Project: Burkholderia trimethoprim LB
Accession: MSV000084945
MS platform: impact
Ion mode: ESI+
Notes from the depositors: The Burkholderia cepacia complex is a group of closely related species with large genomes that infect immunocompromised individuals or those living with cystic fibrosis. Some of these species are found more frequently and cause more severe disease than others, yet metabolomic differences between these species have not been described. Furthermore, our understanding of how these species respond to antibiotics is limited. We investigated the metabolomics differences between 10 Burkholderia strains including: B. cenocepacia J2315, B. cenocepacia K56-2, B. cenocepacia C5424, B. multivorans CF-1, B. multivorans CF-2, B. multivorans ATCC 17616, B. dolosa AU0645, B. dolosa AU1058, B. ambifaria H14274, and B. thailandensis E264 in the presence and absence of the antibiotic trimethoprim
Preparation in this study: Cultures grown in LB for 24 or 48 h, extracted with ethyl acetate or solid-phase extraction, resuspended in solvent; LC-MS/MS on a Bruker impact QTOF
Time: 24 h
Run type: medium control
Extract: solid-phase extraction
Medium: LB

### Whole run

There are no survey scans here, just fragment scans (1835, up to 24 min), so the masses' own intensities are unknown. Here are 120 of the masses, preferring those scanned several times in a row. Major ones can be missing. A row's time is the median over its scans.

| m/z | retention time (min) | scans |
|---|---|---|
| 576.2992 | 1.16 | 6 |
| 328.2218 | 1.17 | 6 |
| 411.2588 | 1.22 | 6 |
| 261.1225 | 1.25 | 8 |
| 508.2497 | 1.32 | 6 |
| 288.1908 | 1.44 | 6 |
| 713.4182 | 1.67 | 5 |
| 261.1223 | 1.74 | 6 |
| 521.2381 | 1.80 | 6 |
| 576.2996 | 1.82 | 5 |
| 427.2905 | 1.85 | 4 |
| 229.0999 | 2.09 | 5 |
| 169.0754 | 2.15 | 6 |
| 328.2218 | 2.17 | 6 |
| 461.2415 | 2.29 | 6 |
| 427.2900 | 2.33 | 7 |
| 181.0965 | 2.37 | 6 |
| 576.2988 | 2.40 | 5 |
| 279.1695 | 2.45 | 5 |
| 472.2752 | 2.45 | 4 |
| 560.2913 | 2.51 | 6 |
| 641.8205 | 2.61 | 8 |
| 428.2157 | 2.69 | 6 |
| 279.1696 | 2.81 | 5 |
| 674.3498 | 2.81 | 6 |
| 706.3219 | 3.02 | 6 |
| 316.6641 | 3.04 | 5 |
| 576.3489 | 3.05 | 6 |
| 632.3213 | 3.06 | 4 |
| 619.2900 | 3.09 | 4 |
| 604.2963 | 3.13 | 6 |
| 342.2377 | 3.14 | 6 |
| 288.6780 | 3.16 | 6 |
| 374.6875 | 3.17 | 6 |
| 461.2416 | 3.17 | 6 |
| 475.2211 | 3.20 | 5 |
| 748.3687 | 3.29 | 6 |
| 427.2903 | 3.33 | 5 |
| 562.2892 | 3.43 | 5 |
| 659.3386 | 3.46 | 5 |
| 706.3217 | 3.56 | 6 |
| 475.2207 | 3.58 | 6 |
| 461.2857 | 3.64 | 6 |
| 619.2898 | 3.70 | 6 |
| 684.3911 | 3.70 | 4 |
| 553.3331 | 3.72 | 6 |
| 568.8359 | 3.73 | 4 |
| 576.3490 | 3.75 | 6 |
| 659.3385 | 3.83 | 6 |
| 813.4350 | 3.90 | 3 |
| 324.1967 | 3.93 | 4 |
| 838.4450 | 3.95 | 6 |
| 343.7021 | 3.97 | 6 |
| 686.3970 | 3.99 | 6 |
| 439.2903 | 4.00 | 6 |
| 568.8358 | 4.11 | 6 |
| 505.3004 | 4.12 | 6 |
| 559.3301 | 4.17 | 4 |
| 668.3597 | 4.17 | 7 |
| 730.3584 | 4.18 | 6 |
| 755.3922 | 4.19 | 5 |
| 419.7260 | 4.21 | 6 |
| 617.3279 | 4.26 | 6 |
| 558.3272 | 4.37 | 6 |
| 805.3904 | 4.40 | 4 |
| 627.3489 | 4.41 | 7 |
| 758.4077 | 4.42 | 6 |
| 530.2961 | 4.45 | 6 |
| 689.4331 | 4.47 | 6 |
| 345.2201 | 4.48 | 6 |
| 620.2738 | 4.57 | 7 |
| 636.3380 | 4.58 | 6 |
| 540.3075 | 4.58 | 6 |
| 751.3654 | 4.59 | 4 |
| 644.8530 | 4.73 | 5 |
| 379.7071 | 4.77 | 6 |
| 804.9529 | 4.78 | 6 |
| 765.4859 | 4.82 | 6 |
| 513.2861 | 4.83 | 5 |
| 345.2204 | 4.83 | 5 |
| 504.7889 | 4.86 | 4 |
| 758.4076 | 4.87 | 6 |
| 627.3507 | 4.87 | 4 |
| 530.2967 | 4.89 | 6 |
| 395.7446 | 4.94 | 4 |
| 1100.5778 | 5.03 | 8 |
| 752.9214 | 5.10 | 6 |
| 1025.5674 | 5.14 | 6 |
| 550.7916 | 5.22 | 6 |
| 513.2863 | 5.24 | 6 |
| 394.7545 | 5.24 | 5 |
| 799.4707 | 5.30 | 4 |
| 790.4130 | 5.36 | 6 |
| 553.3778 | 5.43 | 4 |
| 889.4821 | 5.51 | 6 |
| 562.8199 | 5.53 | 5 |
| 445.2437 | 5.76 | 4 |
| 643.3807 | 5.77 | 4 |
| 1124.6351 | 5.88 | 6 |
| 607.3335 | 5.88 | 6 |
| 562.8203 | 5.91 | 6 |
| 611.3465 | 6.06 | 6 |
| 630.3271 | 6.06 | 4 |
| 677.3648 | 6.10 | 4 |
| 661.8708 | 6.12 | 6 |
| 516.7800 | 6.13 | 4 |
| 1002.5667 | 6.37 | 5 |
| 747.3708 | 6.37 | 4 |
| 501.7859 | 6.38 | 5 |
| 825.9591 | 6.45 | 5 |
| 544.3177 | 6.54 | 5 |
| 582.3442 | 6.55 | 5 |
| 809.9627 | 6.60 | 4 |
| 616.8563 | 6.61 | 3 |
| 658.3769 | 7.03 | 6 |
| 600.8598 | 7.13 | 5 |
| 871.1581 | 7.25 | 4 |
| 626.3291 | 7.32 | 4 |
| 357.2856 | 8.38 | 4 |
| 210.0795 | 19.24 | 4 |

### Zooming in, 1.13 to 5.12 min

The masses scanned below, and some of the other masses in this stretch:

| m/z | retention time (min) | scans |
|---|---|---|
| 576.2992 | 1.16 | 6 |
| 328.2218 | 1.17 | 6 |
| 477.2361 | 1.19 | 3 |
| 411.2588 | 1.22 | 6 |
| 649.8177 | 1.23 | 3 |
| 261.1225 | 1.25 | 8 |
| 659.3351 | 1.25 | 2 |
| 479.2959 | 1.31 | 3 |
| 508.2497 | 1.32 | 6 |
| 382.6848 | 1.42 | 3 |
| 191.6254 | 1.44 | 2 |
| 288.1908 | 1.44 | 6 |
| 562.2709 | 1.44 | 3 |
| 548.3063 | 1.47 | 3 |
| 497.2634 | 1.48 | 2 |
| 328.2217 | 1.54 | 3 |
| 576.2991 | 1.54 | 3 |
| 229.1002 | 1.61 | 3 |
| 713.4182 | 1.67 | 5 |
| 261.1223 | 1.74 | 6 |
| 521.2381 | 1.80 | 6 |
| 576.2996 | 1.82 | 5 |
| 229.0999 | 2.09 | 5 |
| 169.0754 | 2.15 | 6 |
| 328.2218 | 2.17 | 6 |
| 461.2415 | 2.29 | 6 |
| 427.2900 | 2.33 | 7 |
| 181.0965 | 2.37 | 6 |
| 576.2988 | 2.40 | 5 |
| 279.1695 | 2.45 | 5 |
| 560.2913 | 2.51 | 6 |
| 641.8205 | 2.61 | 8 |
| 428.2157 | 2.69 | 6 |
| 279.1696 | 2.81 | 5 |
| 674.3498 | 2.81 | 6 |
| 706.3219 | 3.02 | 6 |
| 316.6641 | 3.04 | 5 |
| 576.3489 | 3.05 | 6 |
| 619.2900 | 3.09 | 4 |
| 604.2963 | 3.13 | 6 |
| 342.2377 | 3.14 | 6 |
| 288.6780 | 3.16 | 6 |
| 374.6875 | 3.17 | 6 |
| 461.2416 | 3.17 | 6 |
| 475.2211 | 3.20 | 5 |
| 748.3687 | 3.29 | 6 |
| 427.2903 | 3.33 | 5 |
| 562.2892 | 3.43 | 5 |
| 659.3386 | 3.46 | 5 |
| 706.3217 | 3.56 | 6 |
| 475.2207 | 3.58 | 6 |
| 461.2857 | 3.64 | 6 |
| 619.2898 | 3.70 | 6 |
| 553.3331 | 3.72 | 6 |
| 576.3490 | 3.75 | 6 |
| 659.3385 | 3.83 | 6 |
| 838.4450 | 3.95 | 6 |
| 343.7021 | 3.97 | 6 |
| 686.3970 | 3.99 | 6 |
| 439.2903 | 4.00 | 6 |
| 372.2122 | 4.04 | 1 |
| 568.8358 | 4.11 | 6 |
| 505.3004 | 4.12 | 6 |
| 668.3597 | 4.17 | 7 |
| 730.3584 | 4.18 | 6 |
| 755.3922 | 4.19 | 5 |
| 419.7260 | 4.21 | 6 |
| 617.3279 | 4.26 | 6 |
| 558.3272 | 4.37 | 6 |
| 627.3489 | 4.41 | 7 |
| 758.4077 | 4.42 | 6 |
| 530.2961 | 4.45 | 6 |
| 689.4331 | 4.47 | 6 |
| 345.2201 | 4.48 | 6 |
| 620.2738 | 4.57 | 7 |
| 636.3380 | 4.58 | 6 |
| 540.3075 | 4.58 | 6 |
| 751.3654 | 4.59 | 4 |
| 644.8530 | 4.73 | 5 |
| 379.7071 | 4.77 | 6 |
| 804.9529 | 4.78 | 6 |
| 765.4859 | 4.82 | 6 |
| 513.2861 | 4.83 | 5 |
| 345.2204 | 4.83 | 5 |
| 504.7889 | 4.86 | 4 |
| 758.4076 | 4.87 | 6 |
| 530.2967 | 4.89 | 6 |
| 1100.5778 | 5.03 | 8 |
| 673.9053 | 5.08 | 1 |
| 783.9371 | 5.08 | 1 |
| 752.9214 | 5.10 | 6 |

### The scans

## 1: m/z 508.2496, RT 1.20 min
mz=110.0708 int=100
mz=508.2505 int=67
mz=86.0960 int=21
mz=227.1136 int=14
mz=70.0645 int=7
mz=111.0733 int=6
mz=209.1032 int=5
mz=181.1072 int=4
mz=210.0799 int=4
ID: Best ion formula, uncertain: C22H34N7O7+. A better scan would help confirm this.
Assigned peaks:
  70.0645 = C4H8N+
  86.0960 = C5H12N+
  110.0708 = C5H8N3+
  209.1032 = C9H13N4O2+
  227.1136 = C9H15N4O3+
  508.2505 = C22H34N7O7+ precursor

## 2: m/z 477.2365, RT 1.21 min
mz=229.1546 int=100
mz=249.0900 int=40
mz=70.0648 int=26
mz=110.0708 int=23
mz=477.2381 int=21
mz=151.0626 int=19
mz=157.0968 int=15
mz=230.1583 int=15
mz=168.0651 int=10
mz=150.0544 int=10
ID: Best ion formula, uncertain: C20H37N4O7S+.
Assigned peaks:
  70.0648 = C4H8N+
  110.0708 = C5H8N3+
  150.0544 = C8H8NO2+
  151.0626 = C8H9NO2+•
  157.0968 = C7H13N2O2+
  168.0651 = C8H10NO3+
  229.1546 = C11H21N2O3+
  477.2381 = C20H37N4O7S+ precursor

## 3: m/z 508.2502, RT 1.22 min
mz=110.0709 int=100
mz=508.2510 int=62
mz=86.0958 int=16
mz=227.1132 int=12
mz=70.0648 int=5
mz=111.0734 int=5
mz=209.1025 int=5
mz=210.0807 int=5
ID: Ion formula C22H34N7O7+; adduct and structure open. A better scan would help confirm this.
Assigned peaks:
  70.0648 = C4H8N+
  86.0958 = C5H12N+
  110.0709 = C5H8N3+
  508.2510 = C22H34N7O7+ precursor

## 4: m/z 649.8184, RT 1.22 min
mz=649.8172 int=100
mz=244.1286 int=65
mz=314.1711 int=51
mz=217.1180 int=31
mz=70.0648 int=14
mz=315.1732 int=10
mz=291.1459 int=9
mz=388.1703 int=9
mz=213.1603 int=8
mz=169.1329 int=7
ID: By mass alone: 70.0648 C4H8N+. Commonly read as 70.0648 (proline immonium), though other structures fit.

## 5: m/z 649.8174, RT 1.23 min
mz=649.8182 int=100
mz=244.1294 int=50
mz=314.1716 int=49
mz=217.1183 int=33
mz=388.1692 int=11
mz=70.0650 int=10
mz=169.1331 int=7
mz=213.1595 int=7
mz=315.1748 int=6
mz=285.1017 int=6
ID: By mass alone: 70.0650 C4H8N+. Commonly read as 70.0650 (proline immonium), though other structures fit.

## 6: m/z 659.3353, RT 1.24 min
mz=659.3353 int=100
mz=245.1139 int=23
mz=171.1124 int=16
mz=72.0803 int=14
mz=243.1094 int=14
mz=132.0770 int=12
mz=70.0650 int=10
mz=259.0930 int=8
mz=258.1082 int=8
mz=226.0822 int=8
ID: Likely formula C27H46N8O11 ([M+H]+, ion C27H47N8O11+).
Assigned peaks:
  70.0650 = C4H8N+
  72.0803 = C4H10N+
  132.0770 = C4H10N3O2+
  171.1124 = C8H15N2O2+
  659.3353 = C27H47N8O11+ precursor

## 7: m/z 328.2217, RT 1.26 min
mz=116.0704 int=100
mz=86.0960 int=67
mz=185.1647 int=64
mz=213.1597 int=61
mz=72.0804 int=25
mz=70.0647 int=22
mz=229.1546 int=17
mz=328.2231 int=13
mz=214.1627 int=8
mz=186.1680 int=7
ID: Likely formula C16H29N3O4 ([M+H]+, ion C16H30N3O4+). Class: Carboxylic acids and derivatives.
Chance of each structure for C16H29N3O4 [M+H]+:
  Ile-Val-Pro, CCC(C)C(N)C(=O)NC(C(=O)N1CCCC1C(=O)O)C(C)C 10%
  Val-Ile-Pro, CCC(C)C(NC(=O)C(N)C(C)C)C(=O)N1CCCC1C(=O)O 8%
  Leu-Val-Pro, CC(C)CC(N)C(=O)NC(C(=O)N1CCCC1C(=O)O)C(C)C 6%
  Val-Leu-Pro, CC(C)CC(NC(=O)C(N)C(C)C)C(=O)N1CCCC1C(=O)O 4%
  not listed 72%
Assigned peaks:
  70.0647 = C4H8N+
  72.0804 = C4H10N+
  86.0960 = C5H12N+
  116.0704 = C5H10NO2+
  185.1647 = C10H21N2O+
  213.1597 = C11H21N2O2+
  229.1546 = C11H21N2O3+
  328.2231 = C16H30N3O4+ precursor

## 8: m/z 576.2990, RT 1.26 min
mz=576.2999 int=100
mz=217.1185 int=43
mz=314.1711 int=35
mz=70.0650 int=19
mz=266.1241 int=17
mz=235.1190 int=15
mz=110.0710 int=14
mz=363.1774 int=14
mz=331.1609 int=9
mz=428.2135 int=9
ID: By mass alone: 110.0710 C5H8N3+, 70.0650 C4H8N+. Commonly read as 110.0710 (histidine immonium), 70.0650 (proline immonium), though other structures fit.

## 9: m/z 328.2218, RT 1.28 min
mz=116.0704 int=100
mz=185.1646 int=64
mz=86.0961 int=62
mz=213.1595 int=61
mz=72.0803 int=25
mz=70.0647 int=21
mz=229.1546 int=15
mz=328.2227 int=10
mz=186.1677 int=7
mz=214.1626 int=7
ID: Likely formula C16H29N3O4 ([M+H]+, ion C16H30N3O4+). Class: Carboxylic acids and derivatives.
Chance of each structure for C16H29N3O4 [M+H]+:
  Ile-Val-Pro, CCC(C)C(N)C(=O)NC(C(=O)N1CCCC1C(=O)O)C(C)C 10%
  Val-Ile-Pro, CCC(C)C(NC(=O)C(N)C(C)C)C(=O)N1CCCC1C(=O)O 8%
  Leu-Val-Pro, CC(C)CC(N)C(=O)NC(C(=O)N1CCCC1C(=O)O)C(C)C 6%
  Val-Leu-Pro, CC(C)CC(NC(=O)C(N)C(C)C)C(=O)N1CCCC1C(=O)O 4%
  not listed 72%
Assigned peaks:
  70.0647 = C4H8N+
  72.0803 = C4H10N+
  86.0961 = C5H12N+
  116.0704 = C5H10NO2+
  185.1646 = C10H21N2O+
  213.1595 = C11H21N2O2+
  229.1546 = C11H21N2O3+
  328.2227 = C16H30N3O4+ precursor

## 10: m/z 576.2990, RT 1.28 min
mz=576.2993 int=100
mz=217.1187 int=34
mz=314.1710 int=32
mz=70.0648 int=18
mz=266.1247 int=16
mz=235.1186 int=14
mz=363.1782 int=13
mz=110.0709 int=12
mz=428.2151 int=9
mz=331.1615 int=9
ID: By mass alone: 110.0709 C5H8N3+, 70.0648 C4H8N+. Commonly read as 110.0709 (histidine immonium), 70.0648 (proline immonium), though other structures fit.

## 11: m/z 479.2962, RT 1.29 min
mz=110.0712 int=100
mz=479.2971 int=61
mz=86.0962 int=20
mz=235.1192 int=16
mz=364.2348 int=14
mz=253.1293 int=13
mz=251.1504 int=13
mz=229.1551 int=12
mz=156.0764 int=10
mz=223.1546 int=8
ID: Likely formula C23H38N6O5 ([M+H]+, ion C23H39N6O5+). Class: Polypeptides. A better scan would help confirm this.
Assigned peaks:
  86.0962 = C5H12N+
  110.0712 = C5H8N3+
  156.0764 = C6H10N3O2+
  229.1551 = C11H21N2O3+
  235.1192 = C11H15N4O2+
  251.1504 = C12H19N4O2+
  253.1293 = C11H17N4O3+
  364.2348 = C18H30N5O3+
  479.2971 = C23H39N6O5+ precursor

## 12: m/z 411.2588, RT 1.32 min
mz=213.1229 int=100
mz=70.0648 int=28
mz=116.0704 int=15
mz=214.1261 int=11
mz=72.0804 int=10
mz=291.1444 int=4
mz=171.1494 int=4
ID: [M+H]+ of C20H34N4O5; probably CC(C)C(N)C(=O)NC(C(=O)N1CCCC1C(=O)N1CCCC1C(=O)O)C(C)C or a near isomer. Class: Polypeptides.
Assigned peaks:
  70.0648 = C4H8N+
  72.0804 = C4H10N+
  116.0704 = C5H10NO2+
  171.1494 = C9H19N2O+
  213.1229 = C10H17N2O3+

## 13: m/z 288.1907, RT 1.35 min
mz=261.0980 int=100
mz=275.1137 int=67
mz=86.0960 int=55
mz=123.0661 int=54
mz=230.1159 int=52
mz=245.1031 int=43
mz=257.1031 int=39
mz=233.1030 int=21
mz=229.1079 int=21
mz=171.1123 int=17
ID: Best ion formula, uncertain: C13H26N3O4+. Some main peaks are unassigned, so the spectrum may be mixed.

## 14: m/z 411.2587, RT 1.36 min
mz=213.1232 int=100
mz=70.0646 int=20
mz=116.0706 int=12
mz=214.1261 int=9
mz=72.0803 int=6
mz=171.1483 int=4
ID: [M+H]+ of C20H34N4O5; probably CC(C)C(N)C(=O)NC(C(=O)N1CCCC1C(=O)N1CCCC1C(=O)O)C(C)C or a near isomer. Class: Polypeptides.
Assigned peaks:
  70.0646 = C4H8N+
  72.0803 = C4H10N+
  116.0706 = C5H10NO2+
  171.1483 = C9H19N2O+
  213.1232 = C10H17N2O3+

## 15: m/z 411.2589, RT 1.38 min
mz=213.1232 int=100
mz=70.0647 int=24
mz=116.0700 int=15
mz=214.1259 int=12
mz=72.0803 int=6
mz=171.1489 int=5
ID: [M+H]+ of C20H34N4O5; probably CC(C)C(N)C(=O)NC(C(=O)N1CCCC1C(=O)N1CCCC1C(=O)O)C(C)C or a near isomer. Class: Polypeptides.
Assigned peaks:
  70.0647 = C4H8N+
  72.0803 = C4H10N+
  116.0700 = C5H10NO2+
  171.1489 = C9H19N2O+
  213.1232 = C10H17N2O3+

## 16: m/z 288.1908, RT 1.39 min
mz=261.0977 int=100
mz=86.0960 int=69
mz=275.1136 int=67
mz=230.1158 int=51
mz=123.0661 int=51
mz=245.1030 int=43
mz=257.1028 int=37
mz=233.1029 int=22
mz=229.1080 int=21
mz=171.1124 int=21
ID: Best ion formula, uncertain: C13H26N3O4+. Some main peaks are unassigned, so the spectrum may be mixed.

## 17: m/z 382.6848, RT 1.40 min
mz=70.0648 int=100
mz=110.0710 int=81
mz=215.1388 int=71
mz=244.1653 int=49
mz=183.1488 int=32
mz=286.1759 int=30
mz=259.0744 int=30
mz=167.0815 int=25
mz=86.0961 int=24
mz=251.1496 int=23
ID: By mass alone: 110.0710 C5H8N3+, 86.0961 C5H12N+, 70.0648 C4H8N+. Commonly read as 110.0710 (histidine immonium), 86.0961 (leucine or isoleucine immonium), 70.0648 (proline immonium), though other structures fit.

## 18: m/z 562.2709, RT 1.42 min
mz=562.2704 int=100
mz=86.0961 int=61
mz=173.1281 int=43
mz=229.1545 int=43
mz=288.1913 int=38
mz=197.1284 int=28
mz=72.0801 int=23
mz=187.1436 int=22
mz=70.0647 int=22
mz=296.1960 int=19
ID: Likely formula C23H39N5O11 ([M+H]+, ion C23H40N5O11+).
Assigned peaks:
  70.0647 = C4H8N+
  72.0801 = C4H10N+
  86.0961 = C5H12N+
  173.1281 = C8H17N2O2+
  187.1436 = C9H19N2O2+
  197.1284 = C10H17N2O2+
  229.1545 = C11H21N2O3+
  288.1913 = C13H26N3O4+
  296.1960 = C15H26N3O3+
  562.2704 = C23H40N5O11+ precursor

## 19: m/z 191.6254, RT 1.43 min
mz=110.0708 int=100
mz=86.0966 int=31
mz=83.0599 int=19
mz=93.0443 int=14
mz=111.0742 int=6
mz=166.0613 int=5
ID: Unknown.

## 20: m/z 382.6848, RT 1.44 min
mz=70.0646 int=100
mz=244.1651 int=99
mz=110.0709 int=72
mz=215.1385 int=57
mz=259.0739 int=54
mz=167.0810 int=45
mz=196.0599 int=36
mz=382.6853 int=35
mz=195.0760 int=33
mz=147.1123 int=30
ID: By mass alone: 147.1123 C6H15N2O2+, 110.0709 C5H8N3+, 70.0646 C4H8N+. Commonly read as 110.0709 (histidine immonium), 70.0646 (proline immonium), though other structures fit.

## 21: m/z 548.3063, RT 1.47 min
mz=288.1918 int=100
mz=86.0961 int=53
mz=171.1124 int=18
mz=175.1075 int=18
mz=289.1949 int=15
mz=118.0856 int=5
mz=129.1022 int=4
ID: By mass alone: 118.0856 C5H12NO2+, 86.0961 C5H12N+. Commonly read as 86.0961 (leucine or isoleucine immonium), though other structures fit.

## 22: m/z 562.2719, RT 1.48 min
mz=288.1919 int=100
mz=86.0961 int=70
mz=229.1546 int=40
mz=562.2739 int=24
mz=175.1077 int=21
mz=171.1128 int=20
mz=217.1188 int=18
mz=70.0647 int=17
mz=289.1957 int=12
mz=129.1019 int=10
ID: Best ion formula, uncertain: C23H40N5O11+. A better scan would help confirm this.
Assigned peaks:
  70.0647 = C4H8N+
  86.0961 = C5H12N+
  129.1019 = C6H13N2O+
  171.1128 = C8H15N2O2+
  175.1077 = C7H15N2O3+
  217.1188 = C9H17N2O4+
  229.1546 = C11H21N2O3+
  288.1919 = C13H26N3O4+
  562.2739 = C23H40N5O11+ precursor

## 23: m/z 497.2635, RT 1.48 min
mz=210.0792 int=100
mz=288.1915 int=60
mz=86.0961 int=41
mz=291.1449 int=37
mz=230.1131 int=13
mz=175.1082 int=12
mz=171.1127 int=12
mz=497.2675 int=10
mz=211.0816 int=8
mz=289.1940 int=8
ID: By mass alone: 86.0961 C5H12N+. Commonly read as 86.0961 (leucine or isoleucine immonium), though other structures fit.

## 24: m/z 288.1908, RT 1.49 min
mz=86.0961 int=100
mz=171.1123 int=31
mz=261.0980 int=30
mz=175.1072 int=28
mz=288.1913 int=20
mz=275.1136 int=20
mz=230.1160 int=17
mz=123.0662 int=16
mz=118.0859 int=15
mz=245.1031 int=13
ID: Best ion formula, uncertain: C13H26N3O4+.
Chance of each structure for C13H25N3O4 [M+H]+:
  Leu-Gly-Val, CC(C)CC(N)C(=O)NCC(=O)NC(C(=O)O)C(C)C 12%
  Ile-Gly-Val, CCC(C)C(N)C(=O)NCC(=O)NC(C(=O)O)C(C)C 9%
  not listed 79%
Assigned peaks:
  86.0961 = C5H12N+
  118.0859 = C5H12NO2+
  171.1123 = C8H15N2O2+
  175.1072 = C7H15N2O3+
  288.1913 = C13H26N3O4+ precursor

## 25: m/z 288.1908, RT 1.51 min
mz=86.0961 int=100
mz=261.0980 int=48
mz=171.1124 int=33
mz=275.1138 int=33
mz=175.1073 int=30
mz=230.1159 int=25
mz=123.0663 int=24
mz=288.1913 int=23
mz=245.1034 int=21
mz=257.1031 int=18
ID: Best ion formula, uncertain: C13H26N3O4+.

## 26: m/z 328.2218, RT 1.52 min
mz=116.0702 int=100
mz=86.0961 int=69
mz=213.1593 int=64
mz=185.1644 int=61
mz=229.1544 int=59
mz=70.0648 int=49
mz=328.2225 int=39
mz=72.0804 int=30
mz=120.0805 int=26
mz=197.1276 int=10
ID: Likely formula C16H29N3O4 ([M+H]+, ion C16H30N3O4+). Class: Carboxylic acids and derivatives.
Chance of each structure for C16H29N3O4 [M+H]+:
  Ile-Val-Pro, CCC(C)C(N)C(=O)NC(C(=O)N1CCCC1C(=O)O)C(C)C 10%
  Val-Ile-Pro, CCC(C)C(NC(=O)C(N)C(C)C)C(=O)N1CCCC1C(=O)O 8%
  Leu-Val-Pro, CC(C)CC(N)C(=O)NC(C(=O)N1CCCC1C(=O)O)C(C)C 6%
  Val-Leu-Pro, CC(C)CC(NC(=O)C(N)C(C)C)C(=O)N1CCCC1C(=O)O 4%
  not listed 72%
Assigned peaks:
  70.0648 = C4H8N+
  72.0804 = C4H10N+
  86.0961 = C5H12N+
  116.0702 = C5H10NO2+
  185.1644 = C10H21N2O+
  197.1276 = C10H17N2O2+
  213.1593 = C11H21N2O2+
  229.1544 = C11H21N2O3+
  328.2225 = C16H30N3O4+ precursor

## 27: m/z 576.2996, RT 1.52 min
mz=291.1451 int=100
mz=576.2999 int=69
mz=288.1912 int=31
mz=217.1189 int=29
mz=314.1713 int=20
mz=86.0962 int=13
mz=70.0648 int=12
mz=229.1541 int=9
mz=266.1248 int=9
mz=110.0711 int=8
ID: Best ion formula, uncertain: C28H42N5O8+. A better scan would help confirm this.
Assigned peaks:
  70.0648 = C4H8N+
  86.0962 = C5H12N+
  110.0711 = C5H8N3+
  217.1189 = C9H17N2O4+
  229.1541 = C11H21N2O3+
  266.1248 = C11H16N5O3+
  288.1912 = C13H26N3O4+
  314.1713 = C14H24N3O5+
  576.2999 = C28H42N5O8+ precursor

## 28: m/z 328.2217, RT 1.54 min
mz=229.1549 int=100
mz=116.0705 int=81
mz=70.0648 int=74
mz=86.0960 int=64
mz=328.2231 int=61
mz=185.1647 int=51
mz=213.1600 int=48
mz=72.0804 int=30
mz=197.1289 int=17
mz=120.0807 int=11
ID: Likely formula C16H29N3O4 ([M+H]+, ion C16H30N3O4+). Class: Carboxylic acids and derivatives.
Chance of each structure for C16H29N3O4 [M+H]+:
  Ile-Val-Pro, CCC(C)C(N)C(=O)NC(C(=O)N1CCCC1C(=O)O)C(C)C 14%
  Leu-Val-Pro, CC(C)CC(N)C(=O)NC(C(=O)N1CCCC1C(=O)O)C(C)C 6%
  Val-Ile-Pro, CCC(C)C(NC(=O)C(N)C(C)C)C(=O)N1CCCC1C(=O)O 6%
  not listed 74%
Assigned peaks:
  70.0648 = C4H8N+
  72.0804 = C4H10N+
  86.0960 = C5H12N+
  116.0705 = C5H10NO2+
  185.1647 = C10H21N2O+
  197.1289 = C10H17N2O2+
  213.1600 = C11H21N2O2+
  229.1549 = C11H21N2O3+
  328.2231 = C16H30N3O4+ precursor

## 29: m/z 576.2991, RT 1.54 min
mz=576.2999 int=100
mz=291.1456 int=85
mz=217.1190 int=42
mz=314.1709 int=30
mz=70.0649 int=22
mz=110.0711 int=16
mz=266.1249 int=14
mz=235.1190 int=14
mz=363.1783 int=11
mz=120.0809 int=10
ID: Best ion formula, uncertain: C28H42N5O8+. A better scan would help confirm this.
Assigned peaks:
  70.0649 = C4H8N+
  110.0711 = C5H8N3+
  217.1190 = C9H17N2O4+
  235.1190 = C11H15N4O2+
  266.1249 = C11H16N5O3+
  291.1456 = C14H19N4O3+
  314.1709 = C14H24N3O5+
  576.2999 = C28H42N5O8+ precursor

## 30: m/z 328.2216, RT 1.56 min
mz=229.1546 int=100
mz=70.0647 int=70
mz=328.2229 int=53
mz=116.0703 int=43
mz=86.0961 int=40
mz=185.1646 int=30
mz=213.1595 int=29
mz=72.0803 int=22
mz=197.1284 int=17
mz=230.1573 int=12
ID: Likely formula C16H29N3O4 ([M+H]+, ion C16H30N3O4+). Class: Carboxylic acids and derivatives.
Chance of each structure for C16H29N3O4 [M+H]+:
  Diprotin B, CC(C)CC(NC(=O)C1CCCN1C(=O)C(N)C(C)C)C(=O)O 18%
  CCC(C)C(NC(=O)C1CCCN1C(=O)C(N)C(C)C)C(=O)O 13%
  not listed 69%
Assigned peaks:
  70.0647 = C4H8N+
  72.0803 = C4H10N+
  86.0961 = C5H12N+
  116.0703 = C5H10NO2+
  185.1646 = C10H21N2O+
  197.1284 = C10H17N2O2+
  213.1595 = C11H21N2O2+
  229.1546 = C11H21N2O3+
  328.2229 = C16H30N3O4+ precursor

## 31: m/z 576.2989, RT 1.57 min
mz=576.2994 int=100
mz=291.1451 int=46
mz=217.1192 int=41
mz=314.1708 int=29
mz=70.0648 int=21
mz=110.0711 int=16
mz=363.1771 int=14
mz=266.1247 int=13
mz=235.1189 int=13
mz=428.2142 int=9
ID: Best ion formula, uncertain: C28H42N5O8+. A better scan would help confirm this.
Assigned peaks:
  70.0648 = C4H8N+
  110.0711 = C5H8N3+
  217.1192 = C9H17N2O4+
  235.1189 = C11H15N4O2+
  266.1247 = C11H16N5O3+
  314.1708 = C14H24N3O5+
  363.1771 = C15H27N2O8+
  428.2142 = C18H30N5O7+
  576.2994 = C28H42N5O8+ precursor

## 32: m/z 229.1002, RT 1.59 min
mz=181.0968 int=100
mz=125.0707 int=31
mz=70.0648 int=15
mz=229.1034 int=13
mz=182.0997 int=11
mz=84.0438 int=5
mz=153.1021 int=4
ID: Tentatively cyclo(methionylpropyl), CSCCC1NC(=O)C2CCCN2C1=O or a related isomer (C10H16N2O2S, [M+H]+).
Assigned peaks:
  70.0648 = C4H8N+
  84.0438 = C4H6NO+
  125.0707 = C6H9N2O+
  153.1021 = C8H13N2O+
  181.0968 = C9H13N2O2+

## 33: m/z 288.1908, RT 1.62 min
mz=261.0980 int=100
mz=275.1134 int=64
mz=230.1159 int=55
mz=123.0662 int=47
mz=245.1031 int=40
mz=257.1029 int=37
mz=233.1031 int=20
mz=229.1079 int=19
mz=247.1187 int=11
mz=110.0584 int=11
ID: Best ion formula, uncertain: C13H26N3O4+. Some main peaks are unassigned, so the spectrum may be mixed.

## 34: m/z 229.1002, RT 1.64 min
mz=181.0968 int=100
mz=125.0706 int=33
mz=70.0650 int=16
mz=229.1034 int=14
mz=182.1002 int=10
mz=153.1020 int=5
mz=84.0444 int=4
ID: Tentatively cyclo(methionylpropyl), CSCCC1NC(=O)C2CCCN2C1=O or a related isomer (C10H16N2O2S, [M+H]+).
Assigned peaks:
  70.0650 = C4H8N+
  84.0444 = C4H6NO+
  125.0706 = C6H9N2O+
  153.1020 = C8H13N2O+
  181.0968 = C9H13N2O2+

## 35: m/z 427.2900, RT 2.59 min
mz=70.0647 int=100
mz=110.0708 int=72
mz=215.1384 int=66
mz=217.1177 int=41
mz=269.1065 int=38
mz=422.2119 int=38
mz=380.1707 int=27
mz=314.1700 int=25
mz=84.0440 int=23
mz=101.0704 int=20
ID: Likely formula C21H38N4O5 ([M+H]+, ion C21H39N4O5+). Class: Polypeptides.
Chance of each structure for C21H38N4O5 [M+H]+:
  CC(C)CC(NC(=O)C(N)C(C)C)C(=O)N1CCCC1C(=O)NC(C(=O)O)C(C)C 7%
  CCC(C)C(NC(=O)C(N)C(C)C)C(=O)N1CCCC1C(=O)NC(C(=O)O)C(C)C (in silico) 4%
  not listed 89%
Assigned peaks:
  70.0647 = C4H8N+
  84.0440 = C4H6NO+
  101.0704 = C4H9N2O+
  110.0708 = C5H8N3+
  215.1384 = C10H19N2O3+
  217.1177 = C9H17N2O4+
  314.1700 = C14H24N3O5+

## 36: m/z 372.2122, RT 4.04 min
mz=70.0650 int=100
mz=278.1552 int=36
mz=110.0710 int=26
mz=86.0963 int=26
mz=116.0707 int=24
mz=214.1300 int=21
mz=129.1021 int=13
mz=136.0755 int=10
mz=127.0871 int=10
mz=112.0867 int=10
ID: By mass alone: 127.0871 C6H11N2O+, 116.0707 C5H10NO2+, 112.0867 C5H10N3+, 110.0710 C5H8N3+, 86.0963 C5H12N+, 70.0650 C4H8N+. Commonly read as 110.0710 (histidine immonium), 86.0963 (leucine or isoleucine immonium), 70.0650 (proline immonium), though other structures fit.

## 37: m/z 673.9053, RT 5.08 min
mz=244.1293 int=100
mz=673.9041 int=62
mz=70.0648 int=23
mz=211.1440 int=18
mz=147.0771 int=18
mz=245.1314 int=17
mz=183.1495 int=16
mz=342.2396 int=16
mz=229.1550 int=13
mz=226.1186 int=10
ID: By mass alone: 70.0648 C4H8N+. Commonly read as 70.0648 (proline immonium), though other structures fit.

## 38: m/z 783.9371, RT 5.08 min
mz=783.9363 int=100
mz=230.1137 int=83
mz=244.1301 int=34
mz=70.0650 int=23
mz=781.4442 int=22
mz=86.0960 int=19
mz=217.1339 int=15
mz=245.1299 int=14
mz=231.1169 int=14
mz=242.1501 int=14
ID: By mass alone: 86.0960 C5H12N+, 70.0650 C4H8N+. Commonly read as 86.0960 (leucine or isoleucine immonium), 70.0650 (proline immonium), though other structures fit.

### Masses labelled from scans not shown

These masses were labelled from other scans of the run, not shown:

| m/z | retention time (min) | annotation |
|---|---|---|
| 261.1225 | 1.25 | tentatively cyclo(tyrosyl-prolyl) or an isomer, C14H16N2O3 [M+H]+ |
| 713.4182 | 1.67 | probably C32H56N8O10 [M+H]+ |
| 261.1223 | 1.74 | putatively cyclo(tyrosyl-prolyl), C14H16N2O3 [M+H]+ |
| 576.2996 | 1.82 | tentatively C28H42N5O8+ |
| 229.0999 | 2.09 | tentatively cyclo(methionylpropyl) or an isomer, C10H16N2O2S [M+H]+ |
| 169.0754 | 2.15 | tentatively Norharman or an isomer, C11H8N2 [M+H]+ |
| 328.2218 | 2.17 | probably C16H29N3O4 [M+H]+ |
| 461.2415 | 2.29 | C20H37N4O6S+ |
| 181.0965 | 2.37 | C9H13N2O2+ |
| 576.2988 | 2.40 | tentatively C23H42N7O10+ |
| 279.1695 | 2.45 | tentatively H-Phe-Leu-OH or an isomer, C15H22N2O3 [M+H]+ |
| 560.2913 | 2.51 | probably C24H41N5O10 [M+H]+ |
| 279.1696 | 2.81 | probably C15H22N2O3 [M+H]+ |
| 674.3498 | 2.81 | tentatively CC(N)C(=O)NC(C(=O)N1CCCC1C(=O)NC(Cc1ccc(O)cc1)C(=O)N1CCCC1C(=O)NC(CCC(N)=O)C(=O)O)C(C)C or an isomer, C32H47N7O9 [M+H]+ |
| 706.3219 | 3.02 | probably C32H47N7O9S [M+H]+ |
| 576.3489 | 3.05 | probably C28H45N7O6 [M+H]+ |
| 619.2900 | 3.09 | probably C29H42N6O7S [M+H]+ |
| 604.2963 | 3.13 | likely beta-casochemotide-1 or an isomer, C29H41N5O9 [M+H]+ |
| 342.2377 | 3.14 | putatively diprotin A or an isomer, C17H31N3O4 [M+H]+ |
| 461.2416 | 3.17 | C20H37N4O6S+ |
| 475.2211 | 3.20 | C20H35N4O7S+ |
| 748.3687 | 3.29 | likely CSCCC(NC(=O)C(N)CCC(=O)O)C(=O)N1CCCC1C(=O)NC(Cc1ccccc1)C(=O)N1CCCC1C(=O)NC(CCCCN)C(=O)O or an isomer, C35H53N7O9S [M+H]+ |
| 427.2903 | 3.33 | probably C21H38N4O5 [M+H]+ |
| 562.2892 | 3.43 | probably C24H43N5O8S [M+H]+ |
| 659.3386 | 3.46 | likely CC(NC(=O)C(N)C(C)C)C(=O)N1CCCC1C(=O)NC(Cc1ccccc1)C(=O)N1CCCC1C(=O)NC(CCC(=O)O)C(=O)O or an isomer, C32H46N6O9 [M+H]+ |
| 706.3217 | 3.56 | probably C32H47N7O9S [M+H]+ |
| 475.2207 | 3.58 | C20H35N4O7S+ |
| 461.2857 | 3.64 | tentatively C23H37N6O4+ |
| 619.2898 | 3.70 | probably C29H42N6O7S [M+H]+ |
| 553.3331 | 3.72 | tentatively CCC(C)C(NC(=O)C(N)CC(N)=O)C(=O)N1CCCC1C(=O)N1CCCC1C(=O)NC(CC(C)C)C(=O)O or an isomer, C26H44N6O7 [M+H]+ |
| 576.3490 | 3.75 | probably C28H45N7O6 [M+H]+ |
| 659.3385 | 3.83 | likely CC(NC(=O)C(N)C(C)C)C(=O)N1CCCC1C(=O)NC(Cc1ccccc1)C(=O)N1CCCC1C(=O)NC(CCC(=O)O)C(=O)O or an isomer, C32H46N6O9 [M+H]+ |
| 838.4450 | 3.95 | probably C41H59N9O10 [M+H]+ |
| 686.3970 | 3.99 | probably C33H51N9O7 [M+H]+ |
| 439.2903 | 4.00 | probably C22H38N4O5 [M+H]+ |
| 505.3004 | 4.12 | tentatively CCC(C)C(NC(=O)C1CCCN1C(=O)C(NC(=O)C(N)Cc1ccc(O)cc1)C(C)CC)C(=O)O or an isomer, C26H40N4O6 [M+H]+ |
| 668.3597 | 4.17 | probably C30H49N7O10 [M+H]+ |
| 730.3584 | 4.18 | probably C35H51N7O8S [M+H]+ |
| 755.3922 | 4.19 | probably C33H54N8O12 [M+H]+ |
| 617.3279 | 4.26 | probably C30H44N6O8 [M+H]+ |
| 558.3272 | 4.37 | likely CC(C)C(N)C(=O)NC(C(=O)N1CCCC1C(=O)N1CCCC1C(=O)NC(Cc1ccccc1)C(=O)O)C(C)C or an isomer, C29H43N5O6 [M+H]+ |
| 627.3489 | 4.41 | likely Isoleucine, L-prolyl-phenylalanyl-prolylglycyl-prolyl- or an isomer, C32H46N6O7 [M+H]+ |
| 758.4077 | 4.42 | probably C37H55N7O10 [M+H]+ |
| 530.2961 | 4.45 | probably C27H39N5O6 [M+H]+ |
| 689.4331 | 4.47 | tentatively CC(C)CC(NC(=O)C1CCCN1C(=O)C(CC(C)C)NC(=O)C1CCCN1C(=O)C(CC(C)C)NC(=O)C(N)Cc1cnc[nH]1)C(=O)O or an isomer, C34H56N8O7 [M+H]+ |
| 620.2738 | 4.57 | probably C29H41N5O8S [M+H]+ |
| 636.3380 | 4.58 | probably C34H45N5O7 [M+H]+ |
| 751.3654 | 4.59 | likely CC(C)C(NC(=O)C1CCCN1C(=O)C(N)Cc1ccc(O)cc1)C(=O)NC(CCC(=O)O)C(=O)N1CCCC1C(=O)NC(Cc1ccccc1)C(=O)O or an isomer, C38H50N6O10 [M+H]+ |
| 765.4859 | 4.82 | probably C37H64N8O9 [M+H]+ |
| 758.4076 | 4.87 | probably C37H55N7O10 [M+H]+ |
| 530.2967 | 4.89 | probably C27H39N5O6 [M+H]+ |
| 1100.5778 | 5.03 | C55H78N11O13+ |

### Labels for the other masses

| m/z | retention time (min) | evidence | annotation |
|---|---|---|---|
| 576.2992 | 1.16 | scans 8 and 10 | unlabelled |
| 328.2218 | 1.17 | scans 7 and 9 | probably C16H29N3O4 [M+H]+ |
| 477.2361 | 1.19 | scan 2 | tentatively C20H37N4O7S+ |
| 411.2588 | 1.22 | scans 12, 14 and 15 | likely CC(C)C(N)C(=O)NC(C(=O)N1CCCC1C(=O)N1CCCC1C(=O)O)C(C)C or an isomer, C20H34N4O5 [M+H]+ |
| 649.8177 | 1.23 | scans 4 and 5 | unlabelled |
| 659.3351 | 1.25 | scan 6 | probably C27H46N8O11 [M+H]+ |
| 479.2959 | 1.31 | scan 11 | probably C23H38N6O5 [M+H]+ |
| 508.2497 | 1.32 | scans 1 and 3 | tentatively C22H34N7O7+ |
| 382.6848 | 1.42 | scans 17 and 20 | unlabelled |
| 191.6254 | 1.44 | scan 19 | unlabelled |
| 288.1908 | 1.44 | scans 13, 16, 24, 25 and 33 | tentatively C13H26N3O4+ (the spectrum may be mixed) |
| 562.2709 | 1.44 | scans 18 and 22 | probably C23H39N5O11 [M+H]+ |
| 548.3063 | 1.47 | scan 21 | unlabelled |
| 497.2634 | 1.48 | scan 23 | unlabelled |
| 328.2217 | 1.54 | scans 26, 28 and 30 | probably C16H29N3O4 [M+H]+ |
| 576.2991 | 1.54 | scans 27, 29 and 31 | tentatively C28H42N5O8+ |
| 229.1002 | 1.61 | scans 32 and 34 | tentatively cyclo(methionylpropyl) or an isomer, C10H16N2O2S [M+H]+ |
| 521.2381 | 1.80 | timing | probably [2M+H]+ of the molecule that gives 261.1223 (putatively cyclo(tyrosyl-prolyl)) |
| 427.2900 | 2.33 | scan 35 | probably C21H38N4O5 [M+H]+ |
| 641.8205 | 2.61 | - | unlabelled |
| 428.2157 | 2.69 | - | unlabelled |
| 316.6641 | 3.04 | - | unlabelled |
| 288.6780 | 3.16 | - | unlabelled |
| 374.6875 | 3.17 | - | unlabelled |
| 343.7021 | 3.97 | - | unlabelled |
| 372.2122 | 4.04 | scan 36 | unlabelled |
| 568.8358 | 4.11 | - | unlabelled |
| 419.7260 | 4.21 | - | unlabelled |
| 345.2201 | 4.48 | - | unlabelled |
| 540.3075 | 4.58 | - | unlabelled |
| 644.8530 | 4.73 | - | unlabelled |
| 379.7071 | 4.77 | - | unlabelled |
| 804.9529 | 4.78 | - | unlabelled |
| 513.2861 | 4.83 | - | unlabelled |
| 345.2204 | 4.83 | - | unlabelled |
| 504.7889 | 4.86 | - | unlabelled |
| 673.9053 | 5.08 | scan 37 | unlabelled |
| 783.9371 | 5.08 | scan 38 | unlabelled |
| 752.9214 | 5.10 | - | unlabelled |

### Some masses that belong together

- At 1.74 min, 2 masses probably come from one molecule, putatively cyclo(tyrosyl-prolyl) (C14H16N2O3): 261.1223 [M+H]+ and 521.2381 [2M+H]+.